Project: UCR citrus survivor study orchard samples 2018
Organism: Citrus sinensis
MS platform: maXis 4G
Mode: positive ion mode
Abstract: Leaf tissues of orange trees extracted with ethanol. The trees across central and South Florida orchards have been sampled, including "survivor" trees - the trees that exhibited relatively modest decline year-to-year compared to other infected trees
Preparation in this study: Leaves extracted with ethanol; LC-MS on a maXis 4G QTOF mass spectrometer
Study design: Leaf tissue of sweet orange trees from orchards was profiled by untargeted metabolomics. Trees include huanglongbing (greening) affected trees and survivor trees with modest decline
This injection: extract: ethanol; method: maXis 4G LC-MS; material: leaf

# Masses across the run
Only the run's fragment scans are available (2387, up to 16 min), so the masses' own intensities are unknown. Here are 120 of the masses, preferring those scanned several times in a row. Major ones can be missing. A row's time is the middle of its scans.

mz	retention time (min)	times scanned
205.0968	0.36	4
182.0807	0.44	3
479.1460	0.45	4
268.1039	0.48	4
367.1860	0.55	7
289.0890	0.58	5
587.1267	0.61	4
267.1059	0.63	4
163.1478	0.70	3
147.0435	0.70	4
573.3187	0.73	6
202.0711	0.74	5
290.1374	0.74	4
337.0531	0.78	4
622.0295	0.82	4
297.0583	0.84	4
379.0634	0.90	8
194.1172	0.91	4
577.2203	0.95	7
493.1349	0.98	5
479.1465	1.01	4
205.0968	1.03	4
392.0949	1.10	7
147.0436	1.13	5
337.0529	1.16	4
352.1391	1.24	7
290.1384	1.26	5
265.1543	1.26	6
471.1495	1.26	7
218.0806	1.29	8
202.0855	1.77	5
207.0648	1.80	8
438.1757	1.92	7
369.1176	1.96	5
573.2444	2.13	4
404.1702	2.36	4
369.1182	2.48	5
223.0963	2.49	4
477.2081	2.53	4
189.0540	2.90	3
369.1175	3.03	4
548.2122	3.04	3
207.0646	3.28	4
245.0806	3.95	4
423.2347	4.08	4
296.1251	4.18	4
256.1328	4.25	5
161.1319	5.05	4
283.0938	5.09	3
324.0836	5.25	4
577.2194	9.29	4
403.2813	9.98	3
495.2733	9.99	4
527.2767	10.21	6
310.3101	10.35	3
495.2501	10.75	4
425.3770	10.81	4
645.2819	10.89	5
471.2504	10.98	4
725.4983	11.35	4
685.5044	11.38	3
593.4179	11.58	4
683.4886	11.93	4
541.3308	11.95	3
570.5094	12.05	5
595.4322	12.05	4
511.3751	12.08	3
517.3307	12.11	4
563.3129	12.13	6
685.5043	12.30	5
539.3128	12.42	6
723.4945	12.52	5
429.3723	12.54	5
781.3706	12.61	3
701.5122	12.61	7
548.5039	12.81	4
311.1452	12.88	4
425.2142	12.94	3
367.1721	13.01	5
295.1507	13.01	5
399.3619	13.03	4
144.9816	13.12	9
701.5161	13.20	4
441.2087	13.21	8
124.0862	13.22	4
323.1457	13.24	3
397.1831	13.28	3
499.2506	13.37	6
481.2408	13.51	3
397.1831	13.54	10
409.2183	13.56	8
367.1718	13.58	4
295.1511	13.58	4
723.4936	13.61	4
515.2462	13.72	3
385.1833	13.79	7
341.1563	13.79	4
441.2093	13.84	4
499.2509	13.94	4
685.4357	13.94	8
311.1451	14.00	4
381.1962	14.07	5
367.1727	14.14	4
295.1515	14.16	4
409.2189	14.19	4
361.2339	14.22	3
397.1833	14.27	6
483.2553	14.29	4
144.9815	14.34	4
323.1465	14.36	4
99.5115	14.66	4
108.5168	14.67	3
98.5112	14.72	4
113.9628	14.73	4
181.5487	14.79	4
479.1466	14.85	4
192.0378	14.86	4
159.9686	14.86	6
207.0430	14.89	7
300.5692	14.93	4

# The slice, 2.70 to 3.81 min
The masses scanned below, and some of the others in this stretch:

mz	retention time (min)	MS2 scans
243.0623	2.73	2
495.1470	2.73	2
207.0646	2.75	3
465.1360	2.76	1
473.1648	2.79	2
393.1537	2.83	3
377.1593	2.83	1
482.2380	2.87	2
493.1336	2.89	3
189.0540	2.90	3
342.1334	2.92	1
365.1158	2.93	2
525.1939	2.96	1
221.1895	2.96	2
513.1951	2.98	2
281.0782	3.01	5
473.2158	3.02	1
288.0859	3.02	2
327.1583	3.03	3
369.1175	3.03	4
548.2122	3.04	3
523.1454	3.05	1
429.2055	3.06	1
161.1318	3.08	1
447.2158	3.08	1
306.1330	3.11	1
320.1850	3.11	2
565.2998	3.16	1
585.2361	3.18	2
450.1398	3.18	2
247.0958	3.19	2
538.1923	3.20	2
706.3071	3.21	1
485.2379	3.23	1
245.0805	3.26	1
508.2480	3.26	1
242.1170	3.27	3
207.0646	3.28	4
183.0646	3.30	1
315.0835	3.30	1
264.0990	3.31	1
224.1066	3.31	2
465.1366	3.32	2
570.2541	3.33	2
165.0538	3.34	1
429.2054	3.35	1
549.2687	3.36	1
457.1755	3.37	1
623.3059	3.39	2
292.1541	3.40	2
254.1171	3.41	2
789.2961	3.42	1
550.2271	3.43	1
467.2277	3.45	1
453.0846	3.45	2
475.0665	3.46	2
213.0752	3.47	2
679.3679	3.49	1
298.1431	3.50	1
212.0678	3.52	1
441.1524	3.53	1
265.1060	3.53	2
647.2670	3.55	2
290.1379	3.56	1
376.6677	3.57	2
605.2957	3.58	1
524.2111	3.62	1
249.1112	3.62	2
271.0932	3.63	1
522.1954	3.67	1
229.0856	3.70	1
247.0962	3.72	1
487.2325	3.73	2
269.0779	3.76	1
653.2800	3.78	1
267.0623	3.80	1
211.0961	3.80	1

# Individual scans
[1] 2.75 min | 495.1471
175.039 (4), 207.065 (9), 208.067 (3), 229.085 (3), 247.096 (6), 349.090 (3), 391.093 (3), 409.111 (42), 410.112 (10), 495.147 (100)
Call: Likely COc1cc(C=CC(=O)OCC2OC(OC(C)(C)C(=O)O)C(O)C(O)C2O)cc(OC)c1O or a close isomer (C21H28O12, [M+Na]+). Likely class: Cinnamic acids and derivatives.
Peak assignments:
m/z 175.039 C10H7O3+
m/z 207.065 C11H11O4+
m/z 229.085 C14H13O3+
m/z 247.096 C14H15O4+
m/z 349.090 C17H17O8+
m/z 409.111 C19H21O10+
m/z 495.147 C21H28NaO12+ (precursor)

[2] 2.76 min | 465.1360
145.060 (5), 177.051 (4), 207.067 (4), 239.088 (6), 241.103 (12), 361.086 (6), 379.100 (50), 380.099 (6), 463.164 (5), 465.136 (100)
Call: Best ion formula, uncertain: C20H26NaO11+.
Peak assignments:
m/z 177.051 C8H10NaO3+
m/z 239.088 C10H16NaO5+
m/z 241.103 C10H18NaO5+
m/z 361.086 C16H18NaO8+
m/z 379.100 C18H19O9+
m/z 465.136 C20H26NaO11+ (precursor)
Possible structures for C20H26O11 [M+Na]+ (probability):
COc1cc(C=CC(=O)OCC2OC(OC(C)(C)C(=O)O)C(O)C(O)C2O)ccc1O 0.14
Regaloside B, CC(=O)OCC(COC(=O)C=Cc1ccc(O)cc1)OC1OC(CO)C(O)C(O)C1O 0.12
something else 0.74

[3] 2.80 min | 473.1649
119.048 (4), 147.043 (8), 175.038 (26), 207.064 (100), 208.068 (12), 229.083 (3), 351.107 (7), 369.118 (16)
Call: Appears at about the same time as scan 1, and together they fit one molecule, C21H28O12, as [M+Na]+ there and [M+H]+ here. Tentatively COc1cc(C=CC(=O)OCC2OC(OC(C)(C)C(=O)O)C(O)C(O)C2O)cc(OC)c1O or a related isomer (C21H28O12, [M+H]+). Likely class: Cinnamic acids and derivatives.
Peak assignments:
m/z 119.048 C8H7O+
m/z 147.043 C9H7O2+
m/z 175.038 C10H7O3+
m/z 207.064 C11H11O4+
m/z 351.107 C17H19O8+

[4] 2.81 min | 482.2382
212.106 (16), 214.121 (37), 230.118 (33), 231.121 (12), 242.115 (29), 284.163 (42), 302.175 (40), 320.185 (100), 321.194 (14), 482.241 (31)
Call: Ion C24H36NO9+, likely [M+H]+ of C24H35NO9; structure open.
Peak assignments:
m/z 212.106 C14H14NO+
m/z 214.121 C14H16NO+
m/z 242.115 C15H16NO2+
m/z 284.163 C18H22NO2+
m/z 320.185 C18H26NO4+
m/z 482.241 C24H36NO9+ (precursor)

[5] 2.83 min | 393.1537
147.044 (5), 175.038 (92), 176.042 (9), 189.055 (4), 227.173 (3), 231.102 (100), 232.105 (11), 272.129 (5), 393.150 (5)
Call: Best ion formula, uncertain: C20H25O8+. A better scan would help confirm this.

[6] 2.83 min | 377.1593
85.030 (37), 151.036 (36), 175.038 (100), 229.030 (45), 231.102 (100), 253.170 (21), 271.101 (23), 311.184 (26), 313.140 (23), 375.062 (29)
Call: Best ion formula, uncertain: C20H25O7+. A better scan would help confirm this. Much of the strong signal is not assigned to this ion.

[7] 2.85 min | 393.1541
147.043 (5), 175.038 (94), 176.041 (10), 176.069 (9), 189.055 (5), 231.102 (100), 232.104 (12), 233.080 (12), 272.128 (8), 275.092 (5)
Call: Ion formula C20H25O8+; adduct and structure open. A better scan would help confirm this.

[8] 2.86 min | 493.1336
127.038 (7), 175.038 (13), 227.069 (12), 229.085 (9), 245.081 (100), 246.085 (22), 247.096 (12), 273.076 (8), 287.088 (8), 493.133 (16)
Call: Ion formula C23H25O12+; adduct and structure open. A better scan would help confirm this.

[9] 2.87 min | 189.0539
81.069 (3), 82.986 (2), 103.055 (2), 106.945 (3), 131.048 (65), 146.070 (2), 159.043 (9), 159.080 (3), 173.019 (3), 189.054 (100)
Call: Ion formula C11H9O3+; adduct and structure open. A better scan would help confirm this.
Peak assignments:
m/z 131.048 C9H7O+
m/z 159.043 C10H7O2+
m/z 189.054 C11H9O3+ (precursor)
Possible structures for C11H10O4 [M+H-H2O]+ (probability):
8-(hydroxymethyl)-7-methoxy-2H-chromen-2-one, COc1ccc2ccc(=O)oc2c1CO 0.10
something else 0.90

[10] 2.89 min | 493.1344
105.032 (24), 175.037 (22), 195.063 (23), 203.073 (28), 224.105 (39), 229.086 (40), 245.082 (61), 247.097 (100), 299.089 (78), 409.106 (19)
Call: Best ion formula, uncertain: C23H25O12+. A better scan would help confirm this.

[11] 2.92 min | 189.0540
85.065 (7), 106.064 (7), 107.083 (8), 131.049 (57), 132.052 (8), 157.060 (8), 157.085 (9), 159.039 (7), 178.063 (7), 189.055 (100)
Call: Ion formula C11H9O3+; adduct and structure open.

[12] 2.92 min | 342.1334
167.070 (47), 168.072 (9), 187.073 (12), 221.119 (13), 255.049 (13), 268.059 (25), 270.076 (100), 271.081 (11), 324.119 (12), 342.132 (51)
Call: Best ion formula, uncertain: C19H20NO5+.

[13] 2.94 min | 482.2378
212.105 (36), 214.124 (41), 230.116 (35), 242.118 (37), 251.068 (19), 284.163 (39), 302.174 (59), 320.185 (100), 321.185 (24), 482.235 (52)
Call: Ion C24H36NO9+, likely [M+H]+ of C24H35NO9; structure open.
Peak assignments:
m/z 212.105 C14H14NO+
m/z 230.116 C14H16NO2+
m/z 284.163 C18H22NO2+
m/z 302.174 C18H24NO3+
m/z 320.185 C18H26NO4+
m/z 482.235 C24H36NO9+ (precursor)

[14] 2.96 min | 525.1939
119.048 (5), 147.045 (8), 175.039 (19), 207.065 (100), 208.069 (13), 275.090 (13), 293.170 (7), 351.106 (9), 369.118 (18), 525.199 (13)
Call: Best ion formula, uncertain: C23H34NaO12+. A better scan would help confirm this.
Peak assignments:
m/z 119.048 C8H7O+
m/z 175.039 C10H7O3+
m/z 207.065 C11H11O4+
m/z 275.090 C15H15O5+
m/z 293.170 C15H26NaO4+
m/z 351.106 C17H19O8+
Possible structures for C23H34O12 [M+Na]+ (probability):
C=CCc1cc(OC)c(OC2OC(COC3OC(C)C(O)C(O)C3O)C(O)C(O)C2O)c(OC)c1 0.12
C=CCc1cc(OC)c(OC2OC(CO)C(O)C(O)C2OC2OC(C)C(O)C(O)C2O)c(OC)c1 0.03
something else 0.85

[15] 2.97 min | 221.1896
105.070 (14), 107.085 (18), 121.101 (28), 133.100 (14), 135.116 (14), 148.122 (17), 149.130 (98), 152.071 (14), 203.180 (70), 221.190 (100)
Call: Ion formula C15H25O+; adduct and structure open. A better scan would help confirm this.

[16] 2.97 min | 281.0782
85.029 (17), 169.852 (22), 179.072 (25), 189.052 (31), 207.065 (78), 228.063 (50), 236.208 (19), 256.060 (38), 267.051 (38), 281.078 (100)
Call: Best ion formula, uncertain: C15H14NaO4+. A better scan would help confirm this. Much of the strong signal is not assigned to this ion.

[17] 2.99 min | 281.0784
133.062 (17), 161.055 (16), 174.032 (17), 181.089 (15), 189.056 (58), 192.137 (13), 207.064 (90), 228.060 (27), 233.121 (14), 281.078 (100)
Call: Best ion formula, uncertain: C15H14NaO4+. A better scan would help confirm this.

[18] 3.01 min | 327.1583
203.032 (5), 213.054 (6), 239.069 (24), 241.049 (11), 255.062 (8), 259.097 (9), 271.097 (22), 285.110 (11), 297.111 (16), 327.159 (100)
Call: Ion C20H23O4+, likely [M+H]+ of C20H22O4; structure open.
Peak assignments:
m/z 203.032 C11H7O4+
m/z 213.054 C13H9O3+
m/z 239.069 C15H11O3+
m/z 285.110 C17H17O4+
m/z 297.111 C18H17O4+
m/z 327.159 C20H23O4+ (precursor)
Possible structures for C20H22O4 [M+H]+ (probability):
Dentatin, C=CC(C)(C)c1c2c(c(OC)c3ccc(=O)oc13)C=CC(C)(C)O2 0.29
C=CC(C)(C)c1c(OC)c2c(c3ccc(=O)oc13)OC(C)(C)C=C2 0.17
something else 0.54

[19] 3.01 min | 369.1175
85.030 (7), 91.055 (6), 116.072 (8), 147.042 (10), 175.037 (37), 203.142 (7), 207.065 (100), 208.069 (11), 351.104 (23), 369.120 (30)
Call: Ion formula C17H21O9+; adduct and structure open. May be an in-source fragment.

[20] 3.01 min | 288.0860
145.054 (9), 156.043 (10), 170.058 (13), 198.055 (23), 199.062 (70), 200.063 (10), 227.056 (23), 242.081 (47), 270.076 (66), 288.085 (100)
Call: Ion C15H14NO5+, likely [M+H]+ of C15H13NO5; structure open.
Peak assignments:
m/z 156.043 C10H6NO+
m/z 170.058 C11H8NO+
m/z 198.055 C12H8NO2+
m/z 199.062 C12H9NO2+•
m/z 227.056 C13H9NO3+•
m/z 242.081 C14H12NO3+
m/z 288.085 C15H14NO5+ (precursor)

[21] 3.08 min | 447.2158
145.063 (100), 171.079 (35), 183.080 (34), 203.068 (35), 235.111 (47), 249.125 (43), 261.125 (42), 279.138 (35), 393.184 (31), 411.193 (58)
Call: Best ion formula, uncertain: C28H31O5+.
Peak assignments:
m/z 145.063 C10H9O+
m/z 171.079 C12H11O+
m/z 183.080 C13H11O+
m/z 235.111 C17H15O+
m/z 249.125 C18H17O+
m/z 261.125 C19H17O+
m/z 411.193 C28H27O3+

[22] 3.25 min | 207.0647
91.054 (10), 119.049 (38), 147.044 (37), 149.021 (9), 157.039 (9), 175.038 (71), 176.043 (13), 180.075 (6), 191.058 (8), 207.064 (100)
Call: [M+H-H2O]+ of C11H12O5: Sinapic acid, COc1cc(C=CC(=O)O)cc(OC)c1O, or an isomer much like it. Likely class: Cinnamic acids and derivatives.
Peak assignments:
m/z 91.054 C7H7+
m/z 119.049 C8H7O+
m/z 147.044 C9H7O2+
m/z 175.038 C10H7O3+
m/z 207.064 C11H11O4+ (precursor)
Possible structures for C11H12O5 [M+H-H2O]+ (probability):
Sinapic acid, COc1cc(C=CC(=O)O)cc(OC)c1O 0.40
something else 0.60

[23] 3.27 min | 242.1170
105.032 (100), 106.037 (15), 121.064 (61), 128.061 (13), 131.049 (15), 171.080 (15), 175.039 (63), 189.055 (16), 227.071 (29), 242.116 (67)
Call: Ion formula C15H16NO2+; adduct and structure open.
Peak assignments:
m/z 105.032 C7H5O+
m/z 121.064 C8H9O+
m/z 128.061 C10H8+•
m/z 131.049 C9H7O+
m/z 171.080 C12H11O+
m/z 242.116 C15H16NO2+ (precursor)

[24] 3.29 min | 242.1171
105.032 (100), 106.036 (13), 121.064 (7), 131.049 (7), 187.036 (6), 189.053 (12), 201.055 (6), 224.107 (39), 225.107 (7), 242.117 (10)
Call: Ion formula C15H16NO2+; adduct and structure open.
Peak assignments:
m/z 105.032 C7H5O+
m/z 121.064 C8H9O+
m/z 131.049 C9H7O+
m/z 242.117 C15H16NO2+ (precursor)

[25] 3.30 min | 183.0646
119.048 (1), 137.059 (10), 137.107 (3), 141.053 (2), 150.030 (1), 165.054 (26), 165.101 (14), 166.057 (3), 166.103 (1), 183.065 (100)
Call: Likely COc1cc(O)cc(O)c1C(C)=O (C9H10O4, [M+H]+). Likely class: Organooxygen compounds.
Peak assignments:
m/z 119.048 C8H7O+
m/z 137.059 C8H9O2+
m/z 141.053 C7H9O3+
m/z 165.054 C9H9O3+
m/z 183.065 C9H11O4+ (precursor)
Possible structures for C9H10O4 [M+H]+ (probability):
COc1cc(O)cc(O)c1C(C)=O 0.76
COc1cc(O)cc(C(C)=O)c1O 0.04
something else 0.20

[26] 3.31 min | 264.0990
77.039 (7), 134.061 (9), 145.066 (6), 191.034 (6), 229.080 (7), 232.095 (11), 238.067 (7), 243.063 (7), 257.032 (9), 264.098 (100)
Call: Ion formula C15H15NNaO2+; adduct and structure open. Another ion of the same compound would help confirm this.

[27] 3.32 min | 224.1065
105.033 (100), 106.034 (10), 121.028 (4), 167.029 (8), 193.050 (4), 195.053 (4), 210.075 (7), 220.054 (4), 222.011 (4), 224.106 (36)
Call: Best ion formula, uncertain: C15H14NO+. A better scan would help confirm this.
Peak assignments:
m/z 105.033 C7H5O+
m/z 224.106 C15H14NO+ (precursor)

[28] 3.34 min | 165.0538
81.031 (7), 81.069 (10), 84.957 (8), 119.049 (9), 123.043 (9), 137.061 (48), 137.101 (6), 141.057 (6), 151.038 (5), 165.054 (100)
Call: Elutes with scan 25, and the two masses fit one molecule, C9H10O4, as [M+H]+ there and [M+H-H2O]+ here. So this ion is probably C9H9O3+.

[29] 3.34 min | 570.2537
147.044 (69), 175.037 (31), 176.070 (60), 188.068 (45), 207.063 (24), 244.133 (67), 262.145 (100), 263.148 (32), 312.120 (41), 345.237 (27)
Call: Best ion formula, uncertain: C27H40NO12+. A better scan would help confirm this.

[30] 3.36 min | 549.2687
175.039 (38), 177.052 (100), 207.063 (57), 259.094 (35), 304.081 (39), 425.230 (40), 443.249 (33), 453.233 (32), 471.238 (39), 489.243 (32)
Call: Ion formula C29H41O10+; adduct and structure open. A better scan would help confirm this.

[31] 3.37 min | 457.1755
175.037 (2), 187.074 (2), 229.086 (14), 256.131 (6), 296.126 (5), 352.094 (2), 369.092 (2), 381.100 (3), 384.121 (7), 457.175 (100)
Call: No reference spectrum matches. No formula scored well.

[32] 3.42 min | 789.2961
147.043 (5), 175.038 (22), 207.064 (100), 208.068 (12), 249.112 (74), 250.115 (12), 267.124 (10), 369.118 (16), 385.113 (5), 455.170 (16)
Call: Ion C39H49O17+, likely [M+H]+ of C39H48O17; structure open.

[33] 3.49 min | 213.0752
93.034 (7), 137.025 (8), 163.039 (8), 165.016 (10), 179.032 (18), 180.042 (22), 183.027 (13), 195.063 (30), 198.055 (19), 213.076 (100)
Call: Ion formula C10H13O5+; adduct and structure open.

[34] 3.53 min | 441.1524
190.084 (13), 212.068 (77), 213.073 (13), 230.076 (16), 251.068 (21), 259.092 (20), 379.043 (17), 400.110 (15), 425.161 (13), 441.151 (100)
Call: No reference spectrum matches. No formula scored well.

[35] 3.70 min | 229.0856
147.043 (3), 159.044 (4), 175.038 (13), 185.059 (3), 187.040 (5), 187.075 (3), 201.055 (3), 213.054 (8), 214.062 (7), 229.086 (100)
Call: Ion C14H13O3+, likely [M+H]+ of C14H12O3; structure open.
Peak assignments:
m/z 147.043 C9H7O2+
m/z 159.044 C10H7O2+
m/z 175.038 C10H7O3+
m/z 185.059 C12H9O2+
m/z 187.075 C12H11O2+
m/z 213.054 C13H9O3+
m/z 214.062 C13H10O3+•
m/z 229.086 C14H13O3+ (precursor)
Possible structures for C14H12O3 [M+H]+ (probability):
Seselin, CC1(C)C=Cc2c(ccc3ccc(=O)oc23)O1 0.19
Xanthyletin, CC1(C)C=Cc2cc3ccc(=O)oc3cc2O1 0.11
something else 0.70

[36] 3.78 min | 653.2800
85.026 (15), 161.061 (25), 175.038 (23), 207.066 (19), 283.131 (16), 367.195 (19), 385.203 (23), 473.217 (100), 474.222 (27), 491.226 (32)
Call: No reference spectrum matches. No formula scored well. Losses from the precursor: C6H10O5 to 491.226, C6H12O6 to 473.217.

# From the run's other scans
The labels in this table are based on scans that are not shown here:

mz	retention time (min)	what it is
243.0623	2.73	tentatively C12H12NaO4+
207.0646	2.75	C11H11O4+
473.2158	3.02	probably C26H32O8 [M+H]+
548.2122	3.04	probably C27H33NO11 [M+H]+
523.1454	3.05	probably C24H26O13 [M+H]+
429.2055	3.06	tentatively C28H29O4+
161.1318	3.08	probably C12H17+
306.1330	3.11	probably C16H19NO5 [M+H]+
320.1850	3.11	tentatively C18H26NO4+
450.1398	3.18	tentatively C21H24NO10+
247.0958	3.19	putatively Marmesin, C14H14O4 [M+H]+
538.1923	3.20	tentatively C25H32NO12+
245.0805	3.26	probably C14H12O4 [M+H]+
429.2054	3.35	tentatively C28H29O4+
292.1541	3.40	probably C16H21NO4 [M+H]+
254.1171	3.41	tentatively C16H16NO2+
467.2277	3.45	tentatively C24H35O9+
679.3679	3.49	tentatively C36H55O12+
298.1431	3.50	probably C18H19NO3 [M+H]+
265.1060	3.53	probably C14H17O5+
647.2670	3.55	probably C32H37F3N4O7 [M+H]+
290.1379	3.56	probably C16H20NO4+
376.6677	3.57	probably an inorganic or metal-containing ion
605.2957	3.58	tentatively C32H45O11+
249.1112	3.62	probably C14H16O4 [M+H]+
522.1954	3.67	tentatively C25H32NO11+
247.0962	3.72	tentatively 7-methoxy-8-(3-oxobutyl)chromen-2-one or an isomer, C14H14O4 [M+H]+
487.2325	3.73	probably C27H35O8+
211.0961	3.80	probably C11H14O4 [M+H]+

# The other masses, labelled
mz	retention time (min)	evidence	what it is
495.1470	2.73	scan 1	likely COc1cc(C=CC(=O)OCC2OC(OC(C)(C)C(=O)O)C(O)C(O)C2O)cc(OC)c1O or an isomer, C21H28O12 [M+Na]+
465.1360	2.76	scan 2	tentatively C20H26NaO11+
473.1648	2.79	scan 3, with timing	probably [M+H]+ of the molecule that gives 495.1470 (C21H28O12)
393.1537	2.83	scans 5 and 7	tentatively C20H25O8+
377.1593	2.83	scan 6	tentatively C20H25O7+ (the spectrum may be mixed)
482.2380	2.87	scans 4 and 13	probably C24H35NO9 [M+H]+
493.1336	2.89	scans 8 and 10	probably C23H25O12+
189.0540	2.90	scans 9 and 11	probably C11H9O3+
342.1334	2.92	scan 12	tentatively C19H20NO5+
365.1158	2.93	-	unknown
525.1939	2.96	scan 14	tentatively C23H34NaO12+
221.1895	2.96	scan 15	probably C15H25O+
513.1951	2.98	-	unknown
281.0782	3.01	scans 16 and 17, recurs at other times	tentatively C15H14NaO4+ (the spectrum may be mixed) (perhaps background, or a peak's tail)
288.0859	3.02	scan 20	probably C15H13NO5 [M+H]+
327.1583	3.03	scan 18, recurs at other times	probably C20H22O4 [M+H]+ (perhaps background, or a peak's tail)
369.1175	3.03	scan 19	probably C17H21O9+
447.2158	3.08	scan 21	tentatively C28H31O5+
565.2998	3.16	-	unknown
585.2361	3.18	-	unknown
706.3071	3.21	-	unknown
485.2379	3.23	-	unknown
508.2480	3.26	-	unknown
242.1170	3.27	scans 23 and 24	C15H16NO2+
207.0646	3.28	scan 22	Sinapic acid or an isomer, C11H12O5 [M+H-H2O]+
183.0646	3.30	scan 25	likely COc1cc(O)cc(O)c1C(C)=O, C9H10O4 [M+H]+
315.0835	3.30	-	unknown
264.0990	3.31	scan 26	probably C15H15NNaO2+
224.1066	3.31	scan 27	tentatively C15H14NO+
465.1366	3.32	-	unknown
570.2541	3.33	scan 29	tentatively C27H40NO12+
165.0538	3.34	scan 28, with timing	probably [M+H-H2O]+ of the molecule that gives 183.0646 (likely COc1cc(O)cc(O)c1C(C)=O)
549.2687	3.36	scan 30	probably C29H41O10+
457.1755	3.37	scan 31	unknown
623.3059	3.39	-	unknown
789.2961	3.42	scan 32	probably C39H48O17 [M+H]+
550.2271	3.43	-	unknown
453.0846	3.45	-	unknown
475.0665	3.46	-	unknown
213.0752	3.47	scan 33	probably C10H13O5+
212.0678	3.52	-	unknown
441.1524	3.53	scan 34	unknown
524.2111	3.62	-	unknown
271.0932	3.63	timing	probably [M+Na]+ of the molecule that gives 249.1112 (C14H16O4)
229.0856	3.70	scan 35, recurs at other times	probably C14H12O3 [M+H]+ (perhaps background, or a peak's tail)
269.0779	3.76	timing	probably [M+Na]+ of the molecule that gives 247.0962 (tentatively 7-methoxy-8-(3-oxobutyl)chromen-2-one or an isomer)
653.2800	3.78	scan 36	unknown
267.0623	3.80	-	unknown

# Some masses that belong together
- At 2.73 min, 2 masses probably come from one molecule, likely COc1cc(C=CC(=O)OCC2OC(OC(C)(C)C(=O)O)C(O)C(O)C2O)cc(OC)c1O or an isomer (C21H28O12): 495.1470 [M+Na]+ and 473.1648 [M+H]+.
- At 3.30 min, 2 masses probably come from one molecule, likely COc1cc(O)cc(O)c1C(C)=O (C9H10O4): 183.0646 [M+H]+ and 165.0538 [M+H-H2O]+.
- At 3.62 min, 2 masses probably come from one molecule, C14H16O4: 249.1112 [M+H]+ and 271.0932 [M+Na]+.
- At 3.72 min, 2 masses probably come from one molecule, tentatively 7-methoxy-8-(3-oxobutyl)chromen-2-one or an isomer (C14H14O4): 247.0962 [M+H]+ and 269.0779 [M+Na]+.